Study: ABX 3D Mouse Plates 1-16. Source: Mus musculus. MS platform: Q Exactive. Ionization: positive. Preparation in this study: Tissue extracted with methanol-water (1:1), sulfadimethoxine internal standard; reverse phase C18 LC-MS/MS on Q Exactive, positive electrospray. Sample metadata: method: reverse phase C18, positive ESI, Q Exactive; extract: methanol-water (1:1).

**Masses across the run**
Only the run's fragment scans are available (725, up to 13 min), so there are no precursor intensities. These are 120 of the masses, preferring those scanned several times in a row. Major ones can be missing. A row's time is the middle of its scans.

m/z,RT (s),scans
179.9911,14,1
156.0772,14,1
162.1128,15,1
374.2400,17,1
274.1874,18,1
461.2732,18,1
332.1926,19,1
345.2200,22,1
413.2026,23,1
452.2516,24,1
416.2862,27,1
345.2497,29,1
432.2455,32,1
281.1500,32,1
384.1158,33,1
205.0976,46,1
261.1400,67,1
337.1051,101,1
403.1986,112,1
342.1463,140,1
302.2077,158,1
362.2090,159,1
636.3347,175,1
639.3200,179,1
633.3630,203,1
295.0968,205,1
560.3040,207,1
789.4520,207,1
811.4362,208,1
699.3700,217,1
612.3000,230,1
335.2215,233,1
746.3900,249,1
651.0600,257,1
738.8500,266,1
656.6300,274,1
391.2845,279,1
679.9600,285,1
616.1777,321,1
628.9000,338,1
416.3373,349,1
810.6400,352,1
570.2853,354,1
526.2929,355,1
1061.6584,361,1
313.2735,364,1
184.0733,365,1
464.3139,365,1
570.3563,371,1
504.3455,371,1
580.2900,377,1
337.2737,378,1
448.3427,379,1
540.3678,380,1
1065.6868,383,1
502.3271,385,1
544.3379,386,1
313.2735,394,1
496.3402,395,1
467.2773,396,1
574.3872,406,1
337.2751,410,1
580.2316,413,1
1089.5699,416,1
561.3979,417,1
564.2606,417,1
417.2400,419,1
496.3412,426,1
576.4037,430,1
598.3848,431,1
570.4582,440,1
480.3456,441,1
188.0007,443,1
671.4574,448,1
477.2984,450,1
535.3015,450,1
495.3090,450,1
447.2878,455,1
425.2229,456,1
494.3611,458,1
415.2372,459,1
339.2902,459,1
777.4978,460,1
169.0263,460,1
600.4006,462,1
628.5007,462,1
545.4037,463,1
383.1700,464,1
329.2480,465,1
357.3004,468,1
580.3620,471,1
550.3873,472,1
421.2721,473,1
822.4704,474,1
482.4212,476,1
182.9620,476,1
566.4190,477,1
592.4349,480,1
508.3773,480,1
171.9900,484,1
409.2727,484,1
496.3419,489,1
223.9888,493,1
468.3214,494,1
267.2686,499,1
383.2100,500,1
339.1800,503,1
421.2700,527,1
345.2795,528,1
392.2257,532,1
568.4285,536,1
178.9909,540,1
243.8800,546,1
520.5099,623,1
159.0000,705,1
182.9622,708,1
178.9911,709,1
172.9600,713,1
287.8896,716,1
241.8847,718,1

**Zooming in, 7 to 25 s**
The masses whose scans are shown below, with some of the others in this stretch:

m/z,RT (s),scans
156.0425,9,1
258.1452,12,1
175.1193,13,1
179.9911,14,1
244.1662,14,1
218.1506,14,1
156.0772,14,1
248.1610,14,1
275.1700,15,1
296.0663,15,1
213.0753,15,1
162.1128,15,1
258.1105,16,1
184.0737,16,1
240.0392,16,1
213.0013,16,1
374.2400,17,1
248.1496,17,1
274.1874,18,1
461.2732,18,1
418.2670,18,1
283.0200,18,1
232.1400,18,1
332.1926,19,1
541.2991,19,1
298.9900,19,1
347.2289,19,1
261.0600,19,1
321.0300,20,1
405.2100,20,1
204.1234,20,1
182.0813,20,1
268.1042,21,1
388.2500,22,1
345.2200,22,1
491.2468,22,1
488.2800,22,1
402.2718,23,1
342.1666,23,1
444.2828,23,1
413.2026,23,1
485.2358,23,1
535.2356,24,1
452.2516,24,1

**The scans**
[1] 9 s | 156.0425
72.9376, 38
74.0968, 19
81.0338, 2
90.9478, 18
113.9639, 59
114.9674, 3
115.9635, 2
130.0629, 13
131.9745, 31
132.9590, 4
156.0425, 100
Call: Likely inorganic or metal-containing ion. A better scan would help confirm this. Estimated probability 0.78.

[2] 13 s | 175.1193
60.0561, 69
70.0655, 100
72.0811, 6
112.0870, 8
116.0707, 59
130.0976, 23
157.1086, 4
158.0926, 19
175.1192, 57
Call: Putatively Arginine (C6H14N4O2, [M+H]+): N=C(N)NCCCC(N)C(=O)O A positional isomer or stereoisomer could give the same spectrum. Compound class: Organic acids and derivatives / Carboxylic acids and derivatives.
Peak assignments:
  175.1192 precursor
  158.0926 C6H12N3O2+ (loss of NH3)
  157.1086 C6H13N4O+ (loss of H2O)
  130.0976 C5H12N3O+ (loss of CH3NO)
  116.0707 C5H10NO2+ (*CCCC(N)C(=O)O)
  112.0870 C5H10N3+ (loss of CH5NO2)
  72.0811 C4H10N+
  70.0655 C4H8N+

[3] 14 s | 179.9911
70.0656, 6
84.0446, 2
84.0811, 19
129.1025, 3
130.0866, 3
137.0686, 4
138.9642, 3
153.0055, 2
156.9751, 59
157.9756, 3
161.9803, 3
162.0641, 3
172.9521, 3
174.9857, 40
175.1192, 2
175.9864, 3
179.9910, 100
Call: No confident match or formula.

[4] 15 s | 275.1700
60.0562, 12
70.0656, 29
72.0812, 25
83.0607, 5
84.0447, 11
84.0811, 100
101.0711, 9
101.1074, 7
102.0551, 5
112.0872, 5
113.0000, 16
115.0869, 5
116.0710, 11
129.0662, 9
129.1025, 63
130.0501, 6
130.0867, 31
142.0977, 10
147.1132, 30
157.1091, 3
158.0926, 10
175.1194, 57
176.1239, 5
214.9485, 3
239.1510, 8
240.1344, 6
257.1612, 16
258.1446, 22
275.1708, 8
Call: Neutral losses: NH3 to 258.1446. Small ions: 158.0926 C6H12N3O2+, 147.1132 C6H15N2O2+, 142.0977 C6H12N3O+, 130.0867 C6H12NO2+, 130.0501 C5H8NO3+, 129.1025 C6H13N2O+, 129.0662 C5H9N2O2+, 116.0710 C5H10NO2+, 115.0869 C5H11N2O+, 112.0872 C5H10N3+, 101.1074 C5H13N2+, 101.0711 C4H9N2O+, 84.0811 C5H10N+, 84.0447 C4H6NO+, 72.0812 C4H10N+, 70.0656 C4H8N+. Often a marker: 84.0811 (lysine or pipecolate immonium), 70.0656 (proline immonium); isomers are possible.

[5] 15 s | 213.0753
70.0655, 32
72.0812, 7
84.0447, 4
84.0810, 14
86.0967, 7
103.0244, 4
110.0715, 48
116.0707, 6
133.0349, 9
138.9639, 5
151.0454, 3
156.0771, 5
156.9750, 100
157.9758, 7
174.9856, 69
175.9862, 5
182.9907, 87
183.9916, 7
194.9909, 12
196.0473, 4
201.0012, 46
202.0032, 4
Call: Elutes with scan 2, and together they fit one molecule, C6H14N4O2, as [M+H]+ there and [M+K]+ here. That would make the ion C6H14KN4O2+.

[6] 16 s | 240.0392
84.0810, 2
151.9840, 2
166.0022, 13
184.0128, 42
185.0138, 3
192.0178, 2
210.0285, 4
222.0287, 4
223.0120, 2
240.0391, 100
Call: Likely metal adduct ion. Estimated probability 0.55.

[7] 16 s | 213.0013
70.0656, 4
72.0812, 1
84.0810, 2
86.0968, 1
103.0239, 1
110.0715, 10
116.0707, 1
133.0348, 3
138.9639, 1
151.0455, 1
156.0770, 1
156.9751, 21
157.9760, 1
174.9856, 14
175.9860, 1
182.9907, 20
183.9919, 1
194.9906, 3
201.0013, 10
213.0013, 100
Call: Neutral losses: H2O to 194.9906, CH2O to 182.9907, HPO3 to 133.0348.

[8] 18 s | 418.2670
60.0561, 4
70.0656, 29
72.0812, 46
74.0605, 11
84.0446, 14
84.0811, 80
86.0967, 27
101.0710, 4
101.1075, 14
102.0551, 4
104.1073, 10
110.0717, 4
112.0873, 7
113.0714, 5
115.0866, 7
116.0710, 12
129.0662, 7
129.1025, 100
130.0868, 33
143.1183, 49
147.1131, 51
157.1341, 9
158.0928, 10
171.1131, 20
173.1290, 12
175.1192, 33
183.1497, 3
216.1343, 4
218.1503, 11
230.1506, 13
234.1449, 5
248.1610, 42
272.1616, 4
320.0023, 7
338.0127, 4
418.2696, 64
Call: Formula candidates: C18H36N5O6+ 0.80. The first would be C18H35N5O6 as [M+H]+. Under C18H36N5O6+: assigned product ions: 248.1610 C10H22N3O4+, 234.1449 C9H20N3O4+, 230.1506 C10H20N3O3+, 218.1503 C9H20N3O3+, 216.1343 C9H18N3O3+, 175.1192 C6H15N4O2+, 173.1290 C8H17N2O2+, 171.1131 C8H15N2O2+, 158.0928 C6H12N3O2+, 157.1341 C8H17N2O+, 147.1131 C6H15N2O2+, 143.1183 C7H15N2O+, 130.0868 C6H12NO2+, 129.1025 C6H13N2O+, 129.0662 C5H9N2O2+, 116.0710 C5H10NO2+, 115.0866 C5H11N2O+, 113.0714 C5H9N2O+, 112.0873 C5H10N3+, 104.1073 C5H14NO+, 101.1075 C5H13N2+, 86.0967 C5H12N+, 84.0811 C5H10N+, 84.0446 C4H6NO+, 74.0605 C3H8NO+, 72.0812 C4H10N+, 70.0656 C4H8N+. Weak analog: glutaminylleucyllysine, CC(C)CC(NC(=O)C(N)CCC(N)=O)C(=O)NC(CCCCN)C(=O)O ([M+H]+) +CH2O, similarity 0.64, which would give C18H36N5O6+.

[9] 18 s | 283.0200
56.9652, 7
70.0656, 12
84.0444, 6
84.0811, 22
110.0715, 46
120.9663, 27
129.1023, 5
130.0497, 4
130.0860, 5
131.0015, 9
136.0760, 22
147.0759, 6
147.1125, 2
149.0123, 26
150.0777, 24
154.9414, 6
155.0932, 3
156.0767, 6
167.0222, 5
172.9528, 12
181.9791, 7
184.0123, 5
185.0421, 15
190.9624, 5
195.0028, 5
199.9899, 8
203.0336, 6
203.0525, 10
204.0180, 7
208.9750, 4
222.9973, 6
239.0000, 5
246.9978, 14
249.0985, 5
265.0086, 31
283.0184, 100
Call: Neutral losses: H2O to 265.0086, H3PO4 to 185.0421, C6H10O5 to 120.9663. Small ions: 70.0656 C4H8N+. Often a marker: 70.0656 (proline immonium); isomers are possible.

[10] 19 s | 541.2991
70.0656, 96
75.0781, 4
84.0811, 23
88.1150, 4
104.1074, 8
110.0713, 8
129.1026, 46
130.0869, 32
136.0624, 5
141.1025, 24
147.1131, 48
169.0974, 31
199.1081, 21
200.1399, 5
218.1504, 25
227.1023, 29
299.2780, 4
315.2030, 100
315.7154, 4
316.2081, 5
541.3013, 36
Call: Ion C24H41N6O8+, likely [M+H]+ of C24H40N6O8; structure open. Estimated probability 0.99. Likely class: Polypeptides.
Peak assignments:
  541.3013 precursor
  315.2030 C14H27N4O4+
  227.1023 C10H15N2O4+
  218.1504 C9H20N3O3+
  200.1399 C9H18N3O2+
  199.1081 C9H15N2O3+
  169.0974 C8H13N2O2+
  147.1131 C6H15N2O2+
  141.1025 C7H13N2O+
  136.0624 C5H6N5+
  130.0869 C6H12NO2+
  129.1026 C6H13N2O+
  110.0713 C5H8N3+
  104.1074 C5H14NO+
  84.0811 C5H10N+
  70.0656 C4H8N+
Ranked candidates for C24H40N6O8 [M+H]+:
  CC(NC(=O)C1CCCN1C(=O)C(CCC(=O)O)NC(=O)C1CCCN1)C(=O)NC(CCCCN)C(=O)O (in silico) (22%)
  something else (78%)

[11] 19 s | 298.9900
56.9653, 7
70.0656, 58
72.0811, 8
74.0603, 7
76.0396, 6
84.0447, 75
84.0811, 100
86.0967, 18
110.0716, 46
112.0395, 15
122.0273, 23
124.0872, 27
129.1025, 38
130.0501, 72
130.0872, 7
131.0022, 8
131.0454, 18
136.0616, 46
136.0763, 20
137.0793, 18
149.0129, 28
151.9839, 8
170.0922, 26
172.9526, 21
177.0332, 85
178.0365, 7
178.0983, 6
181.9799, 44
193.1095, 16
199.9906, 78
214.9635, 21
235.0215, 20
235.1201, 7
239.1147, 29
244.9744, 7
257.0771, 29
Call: Small ions: 86.0967 C5H12N+, 84.0811 C5H10N+, 84.0447 C4H6NO+, 76.0396 C2H6NO2+, 74.0603 C3H8NO+, 72.0811 C4H10N+, 70.0656 C4H8N+. Often a marker: 86.0967 (leucine or isoleucine immonium), 84.0811 (lysine or pipecolate immonium), 84.0447 (glutamate or glutamine fragment); isomers are possible.

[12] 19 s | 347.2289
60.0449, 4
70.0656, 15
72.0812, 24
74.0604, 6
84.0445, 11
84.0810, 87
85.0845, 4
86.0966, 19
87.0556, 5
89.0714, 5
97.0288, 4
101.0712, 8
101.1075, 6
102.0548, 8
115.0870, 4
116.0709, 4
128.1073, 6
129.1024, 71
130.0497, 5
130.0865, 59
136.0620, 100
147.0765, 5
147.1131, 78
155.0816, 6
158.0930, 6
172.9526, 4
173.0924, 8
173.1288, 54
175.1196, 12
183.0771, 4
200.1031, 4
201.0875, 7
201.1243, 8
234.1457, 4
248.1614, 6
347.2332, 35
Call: Ion formula C15H31N4O5+; adduct and structure open. Estimated probability 0.99. Likely class: Polypeptides.
Peak assignments:
  347.2332 precursor
  248.1614 C10H22N3O4+ (loss of C5H9NO)
  234.1457 C9H20N3O4+
  201.1243 C9H17N2O3+
  201.0875 C8H13N2O4+
  175.1196 C6H15N4O2+
  173.1288 C8H17N2O2+
  173.0924 C7H13N2O3+
  158.0930 C6H12N3O2+
  155.0816 C7H11N2O2+
  147.1131 C6H15N2O2+
  147.0765 C5H11N2O3+
  130.0865 C6H12NO2+
  130.0497 C5H8NO3+
  129.1024 C6H13N2O+
  128.1073 C7H14NO+
  116.0709 C5H10NO2+
  102.0548 C4H8NO2+
  101.1075 C5H13N2+
  101.0712 C4H9N2O+
  97.0288 C5H5O2+
  89.0714 C3H9N2O+
  87.0556 C3H7N2O+
  86.0966 C5H12N+
  84.0810 C5H10N+
  84.0445 C4H6NO+
  74.0604 C3H8NO+
  72.0812 C4H10N+
  70.0656 C4H8N+
  60.0449 C2H6NO+

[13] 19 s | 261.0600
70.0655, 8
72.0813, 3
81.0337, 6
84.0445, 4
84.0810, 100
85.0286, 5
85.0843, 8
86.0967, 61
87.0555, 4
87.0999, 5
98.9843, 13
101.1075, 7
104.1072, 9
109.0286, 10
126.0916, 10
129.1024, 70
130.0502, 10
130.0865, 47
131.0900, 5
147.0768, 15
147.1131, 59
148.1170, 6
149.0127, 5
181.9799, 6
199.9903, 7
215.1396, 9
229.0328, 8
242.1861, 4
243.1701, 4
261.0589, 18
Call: Small ions: 130.0502 C5H8NO3+, 109.0286 C6H5O2+, 85.0286 C4H5O2+, 81.0337 C5H5O+, 70.0655 C4H8N+.

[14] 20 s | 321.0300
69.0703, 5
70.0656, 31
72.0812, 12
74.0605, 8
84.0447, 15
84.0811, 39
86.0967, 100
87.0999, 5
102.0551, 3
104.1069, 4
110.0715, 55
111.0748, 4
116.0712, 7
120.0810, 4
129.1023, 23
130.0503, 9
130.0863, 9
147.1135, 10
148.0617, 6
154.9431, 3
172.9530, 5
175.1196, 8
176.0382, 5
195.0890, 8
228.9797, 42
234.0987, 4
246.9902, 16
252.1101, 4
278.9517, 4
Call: Small ions: 116.0712 C5H10NO2+, 110.0715 C5H8N3+, 86.0967 C5H12N+, 84.0811 C5H10N+, 84.0447 C4H6NO+, 74.0605 C3H8NO+, 72.0812 C4H10N+, 70.0656 C4H8N+. Often a marker: 110.0715 (histidine immonium), 86.0967 (leucine or isoleucine immonium), 84.0811 (lysine or pipecolate immonium); isomers are possible.

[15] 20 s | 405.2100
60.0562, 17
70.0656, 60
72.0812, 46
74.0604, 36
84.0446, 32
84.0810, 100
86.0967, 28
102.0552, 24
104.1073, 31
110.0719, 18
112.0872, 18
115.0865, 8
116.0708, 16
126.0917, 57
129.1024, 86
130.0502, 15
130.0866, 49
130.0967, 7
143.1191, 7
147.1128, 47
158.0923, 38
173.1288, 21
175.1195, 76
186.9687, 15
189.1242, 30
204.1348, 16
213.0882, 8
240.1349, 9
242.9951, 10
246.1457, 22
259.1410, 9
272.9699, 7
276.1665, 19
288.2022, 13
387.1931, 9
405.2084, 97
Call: Ion C15H29N6O7+, likely [M+H]+ of C15H28N6O7; structure open. A better scan would help confirm this. Estimated probability 0.84.
Peak assignments:
  405.2084 precursor
  276.1665 C10H22N5O4+
  259.1410 C10H19N4O4+
  246.1457 C10H20N3O4+
  240.1349 C11H18N3O3+
  204.1348 C8H18N3O3+
  189.1242 C8H17N2O3+
  175.1195 C6H15N4O2+
  173.1288 C8H17N2O2+
  158.0923 C6H12N3O2+
  147.1128 C6H15N2O2+
  143.1191 C7H15N2O+
  130.0866 C6H12NO2+
  130.0502 C5H8NO3+
  129.1024 C6H13N2O+
  126.0917 C7H12NO+
  116.0708 C5H10NO2+
  115.0865 C5H11N2O+
  112.0872 C5H10N3+
  110.0719 C5H8N3+
  104.1073 C5H14NO+
  102.0552 C4H8NO2+
  86.0967 C5H12N+
  84.0810 C5H10N+
  84.0446 C4H6NO+
  74.0604 C3H8NO+
  72.0812 C4H10N+
  70.0656 C4H8N+
Ranked candidates for C15H28N6O7 [M+H]+:
  Thr-Glu-Arg, CC(O)C(N)C(=O)NC(CCC(=O)O)C(=O)NC(CCCN=C(N)N)C(=O)O (40%)
  something else (60%)

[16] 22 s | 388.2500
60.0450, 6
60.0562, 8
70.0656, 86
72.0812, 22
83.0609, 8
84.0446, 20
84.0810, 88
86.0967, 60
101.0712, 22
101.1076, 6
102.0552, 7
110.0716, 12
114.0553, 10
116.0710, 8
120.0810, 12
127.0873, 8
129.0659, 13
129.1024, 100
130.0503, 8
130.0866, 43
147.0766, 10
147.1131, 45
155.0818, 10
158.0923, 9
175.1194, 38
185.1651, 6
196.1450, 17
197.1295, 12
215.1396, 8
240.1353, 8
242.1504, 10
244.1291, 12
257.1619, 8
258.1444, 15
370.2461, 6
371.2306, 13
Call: Small ions: 158.0923 C6H12N3O2+, 155.0818 C7H11N2O2+, 147.1131 C6H15N2O2+, 147.0766 C5H11N2O3+, 130.0866 C6H12NO2+, 130.0503 C5H8NO3+, 129.1024 C6H13N2O+, 129.0659 C5H9N2O2+, 127.0873 C6H11N2O+, 120.0810 C8H10N+, 116.0710 C5H10NO2+, 114.0553 C5H8NO2+, 110.0716 C5H8N3+, 102.0552 C4H8NO2+, 101.1076 C5H13N2+, 101.0712 C4H9N2O+, 86.0967 C5H12N+, 84.0810 C5H10N+, 84.0446 C4H6NO+, 83.0609 C4H7N2+, 72.0812 C4H10N+, 70.0656 C4H8N+, 60.0450 C2H6NO+. Often a marker: 86.0967 (leucine or isoleucine immonium), 84.0810 (lysine or pipecolate immonium), 84.0446 (glutamate or glutamine fragment); isomers are possible.

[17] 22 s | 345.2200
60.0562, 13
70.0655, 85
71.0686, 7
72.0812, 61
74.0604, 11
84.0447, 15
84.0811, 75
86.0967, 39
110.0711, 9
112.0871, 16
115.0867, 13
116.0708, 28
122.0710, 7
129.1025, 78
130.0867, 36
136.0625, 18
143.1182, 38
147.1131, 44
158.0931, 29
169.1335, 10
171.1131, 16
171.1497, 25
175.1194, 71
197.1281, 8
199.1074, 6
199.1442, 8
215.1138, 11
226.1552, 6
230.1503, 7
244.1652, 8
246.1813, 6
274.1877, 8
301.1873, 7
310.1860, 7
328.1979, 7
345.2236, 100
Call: Small ions: 171.1497 C9H19N2O+, 171.1131 C8H15N2O2+, 147.1131 C6H15N2O2+, 143.1182 C7H15N2O+, 130.0867 C6H12NO2+, 129.1025 C6H13N2O+, 122.0710 C6H8N3+, 116.0708 C5H10NO2+, 115.0867 C5H11N2O+, 112.0871 C5H10N3+, 110.0711 C5H8N3+, 86.0967 C5H12N+, 84.0811 C5H10N+, 84.0447 C4H6NO+, 74.0604 C3H8NO+, 72.0812 C4H10N+, 70.0655 C4H8N+. Often a marker: 86.0967 (leucine or isoleucine immonium), 84.0811 (lysine or pipecolate immonium), 84.0447 (glutamate or glutamine fragment); isomers are possible.

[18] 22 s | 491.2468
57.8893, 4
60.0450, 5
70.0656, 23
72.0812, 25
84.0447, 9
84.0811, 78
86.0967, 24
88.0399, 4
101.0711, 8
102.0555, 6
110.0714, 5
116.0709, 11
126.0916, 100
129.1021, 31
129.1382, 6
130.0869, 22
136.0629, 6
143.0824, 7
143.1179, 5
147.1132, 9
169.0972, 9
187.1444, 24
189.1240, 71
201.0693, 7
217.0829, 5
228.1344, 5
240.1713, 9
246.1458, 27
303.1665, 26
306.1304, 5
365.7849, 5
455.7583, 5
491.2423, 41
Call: Small ions: 147.1132 C6H15N2O2+, 143.0824 C6H11N2O2+, 130.0869 C6H12NO2+, 126.0916 C7H12NO+, 116.0709 C5H10NO2+, 102.0555 C4H8NO2+, 101.0711 C4H9N2O+, 86.0967 C5H12N+, 84.0811 C5H10N+, 84.0447 C4H6NO+, 72.0812 C4H10N+, 70.0656 C4H8N+, 60.0450 C2H6NO+. Often a marker: 86.0967 (leucine or isoleucine immonium), 84.0811 (lysine or pipecolate immonium), 70.0656 (proline immonium); isomers are possible.

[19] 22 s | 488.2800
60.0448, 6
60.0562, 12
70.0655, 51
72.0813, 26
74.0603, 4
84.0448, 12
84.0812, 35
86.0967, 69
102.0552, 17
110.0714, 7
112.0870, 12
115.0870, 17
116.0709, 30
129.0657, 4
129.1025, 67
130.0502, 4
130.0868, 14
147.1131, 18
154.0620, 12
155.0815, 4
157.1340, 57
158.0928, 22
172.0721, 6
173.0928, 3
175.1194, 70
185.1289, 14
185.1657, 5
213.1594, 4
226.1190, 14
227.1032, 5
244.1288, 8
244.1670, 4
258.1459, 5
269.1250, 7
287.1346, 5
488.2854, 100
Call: Small ions: 172.0721 C6H10N3O3+, 158.0928 C6H12N3O2+, 157.1340 C8H17N2O+, 147.1131 C6H15N2O2+, 130.0868 C6H12NO2+, 130.0502 C5H8NO3+, 129.1025 C6H13N2O+, 129.0657 C5H9N2O2+, 116.0709 C5H10NO2+, 115.0870 C5H11N2O+, 112.0870 C5H10N3+, 110.0714 C5H8N3+, 102.0552 C4H8NO2+, 86.0967 C5H12N+, 84.0812 C5H10N+, 84.0448 C4H6NO+, 74.0603 C3H8NO+, 72.0813 C4H10N+, 70.0655 C4H8N+, 60.0448 C2H6NO+. Often a marker: 86.0967 (leucine or isoleucine immonium), 84.0812 (lysine or pipecolate immonium), 84.0448 (glutamate or glutamine fragment); isomers are possible.

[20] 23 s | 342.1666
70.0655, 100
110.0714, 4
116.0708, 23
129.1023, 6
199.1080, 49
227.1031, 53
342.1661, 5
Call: [M+H]+ of C15H23N3O6; probably Pro-Glu-Pro, O=C(O)CCC(NC(=O)C1CCCN1)C(=O)N1CCCC1C(=O)O or a near isomer. Estimated probability 0.73. Likely class: Polypeptides.
Peak assignments:
  342.1661 precursor
  227.1031 C10H15N2O4+
  199.1080 C9H15N2O3+
  129.1023 C6H13N2O+
  116.0708 C5H10NO2+
  110.0714 C5H8N3+
  70.0655 C4H8N+

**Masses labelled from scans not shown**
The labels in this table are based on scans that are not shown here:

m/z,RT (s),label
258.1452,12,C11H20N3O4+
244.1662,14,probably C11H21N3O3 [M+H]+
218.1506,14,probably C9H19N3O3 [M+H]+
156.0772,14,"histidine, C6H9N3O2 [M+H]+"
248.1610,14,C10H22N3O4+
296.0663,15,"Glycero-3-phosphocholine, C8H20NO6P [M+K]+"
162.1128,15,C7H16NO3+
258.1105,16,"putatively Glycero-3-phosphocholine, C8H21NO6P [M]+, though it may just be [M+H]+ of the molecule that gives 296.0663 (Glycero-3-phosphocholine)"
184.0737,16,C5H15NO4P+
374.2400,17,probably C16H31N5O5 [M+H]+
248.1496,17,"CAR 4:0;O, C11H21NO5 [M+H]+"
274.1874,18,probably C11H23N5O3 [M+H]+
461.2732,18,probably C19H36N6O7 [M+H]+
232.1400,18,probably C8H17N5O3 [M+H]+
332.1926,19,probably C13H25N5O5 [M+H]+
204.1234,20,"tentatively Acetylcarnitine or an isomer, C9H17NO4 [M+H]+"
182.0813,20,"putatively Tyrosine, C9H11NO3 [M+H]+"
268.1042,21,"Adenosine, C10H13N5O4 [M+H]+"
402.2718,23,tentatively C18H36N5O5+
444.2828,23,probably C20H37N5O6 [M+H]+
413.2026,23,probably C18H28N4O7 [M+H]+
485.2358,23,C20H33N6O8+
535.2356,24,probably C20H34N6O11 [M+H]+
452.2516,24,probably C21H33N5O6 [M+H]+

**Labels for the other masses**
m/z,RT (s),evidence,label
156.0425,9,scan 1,probably an inorganic or metal-containing ion
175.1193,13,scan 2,"putatively Arginine, C6H14N4O2 [M+H]+"
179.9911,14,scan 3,no label
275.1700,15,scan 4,no label
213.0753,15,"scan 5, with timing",probably [M+K]+ of the molecule that gives 175.1193 (putatively Arginine)
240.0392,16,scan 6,probably a metal adduct ion
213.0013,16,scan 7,no label
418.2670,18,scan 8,no label
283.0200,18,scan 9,no label
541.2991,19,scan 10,probably C24H40N6O8 [M+H]+
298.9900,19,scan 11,no label
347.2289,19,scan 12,C15H31N4O5+
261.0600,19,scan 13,no label
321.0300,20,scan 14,no label
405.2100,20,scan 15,probably C15H28N6O7 [M+H]+
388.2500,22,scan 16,no label
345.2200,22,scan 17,no label
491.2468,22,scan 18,no label
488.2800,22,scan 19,no label
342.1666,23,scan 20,"likely Pro-Glu-Pro or an isomer, C15H23N3O6 [M+H]+"

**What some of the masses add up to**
- At 13 s, 2 masses probably come from one molecule, putatively Arginine (C6H14N4O2): 175.1193 [M+H]+ and 213.0753 [M+K]+.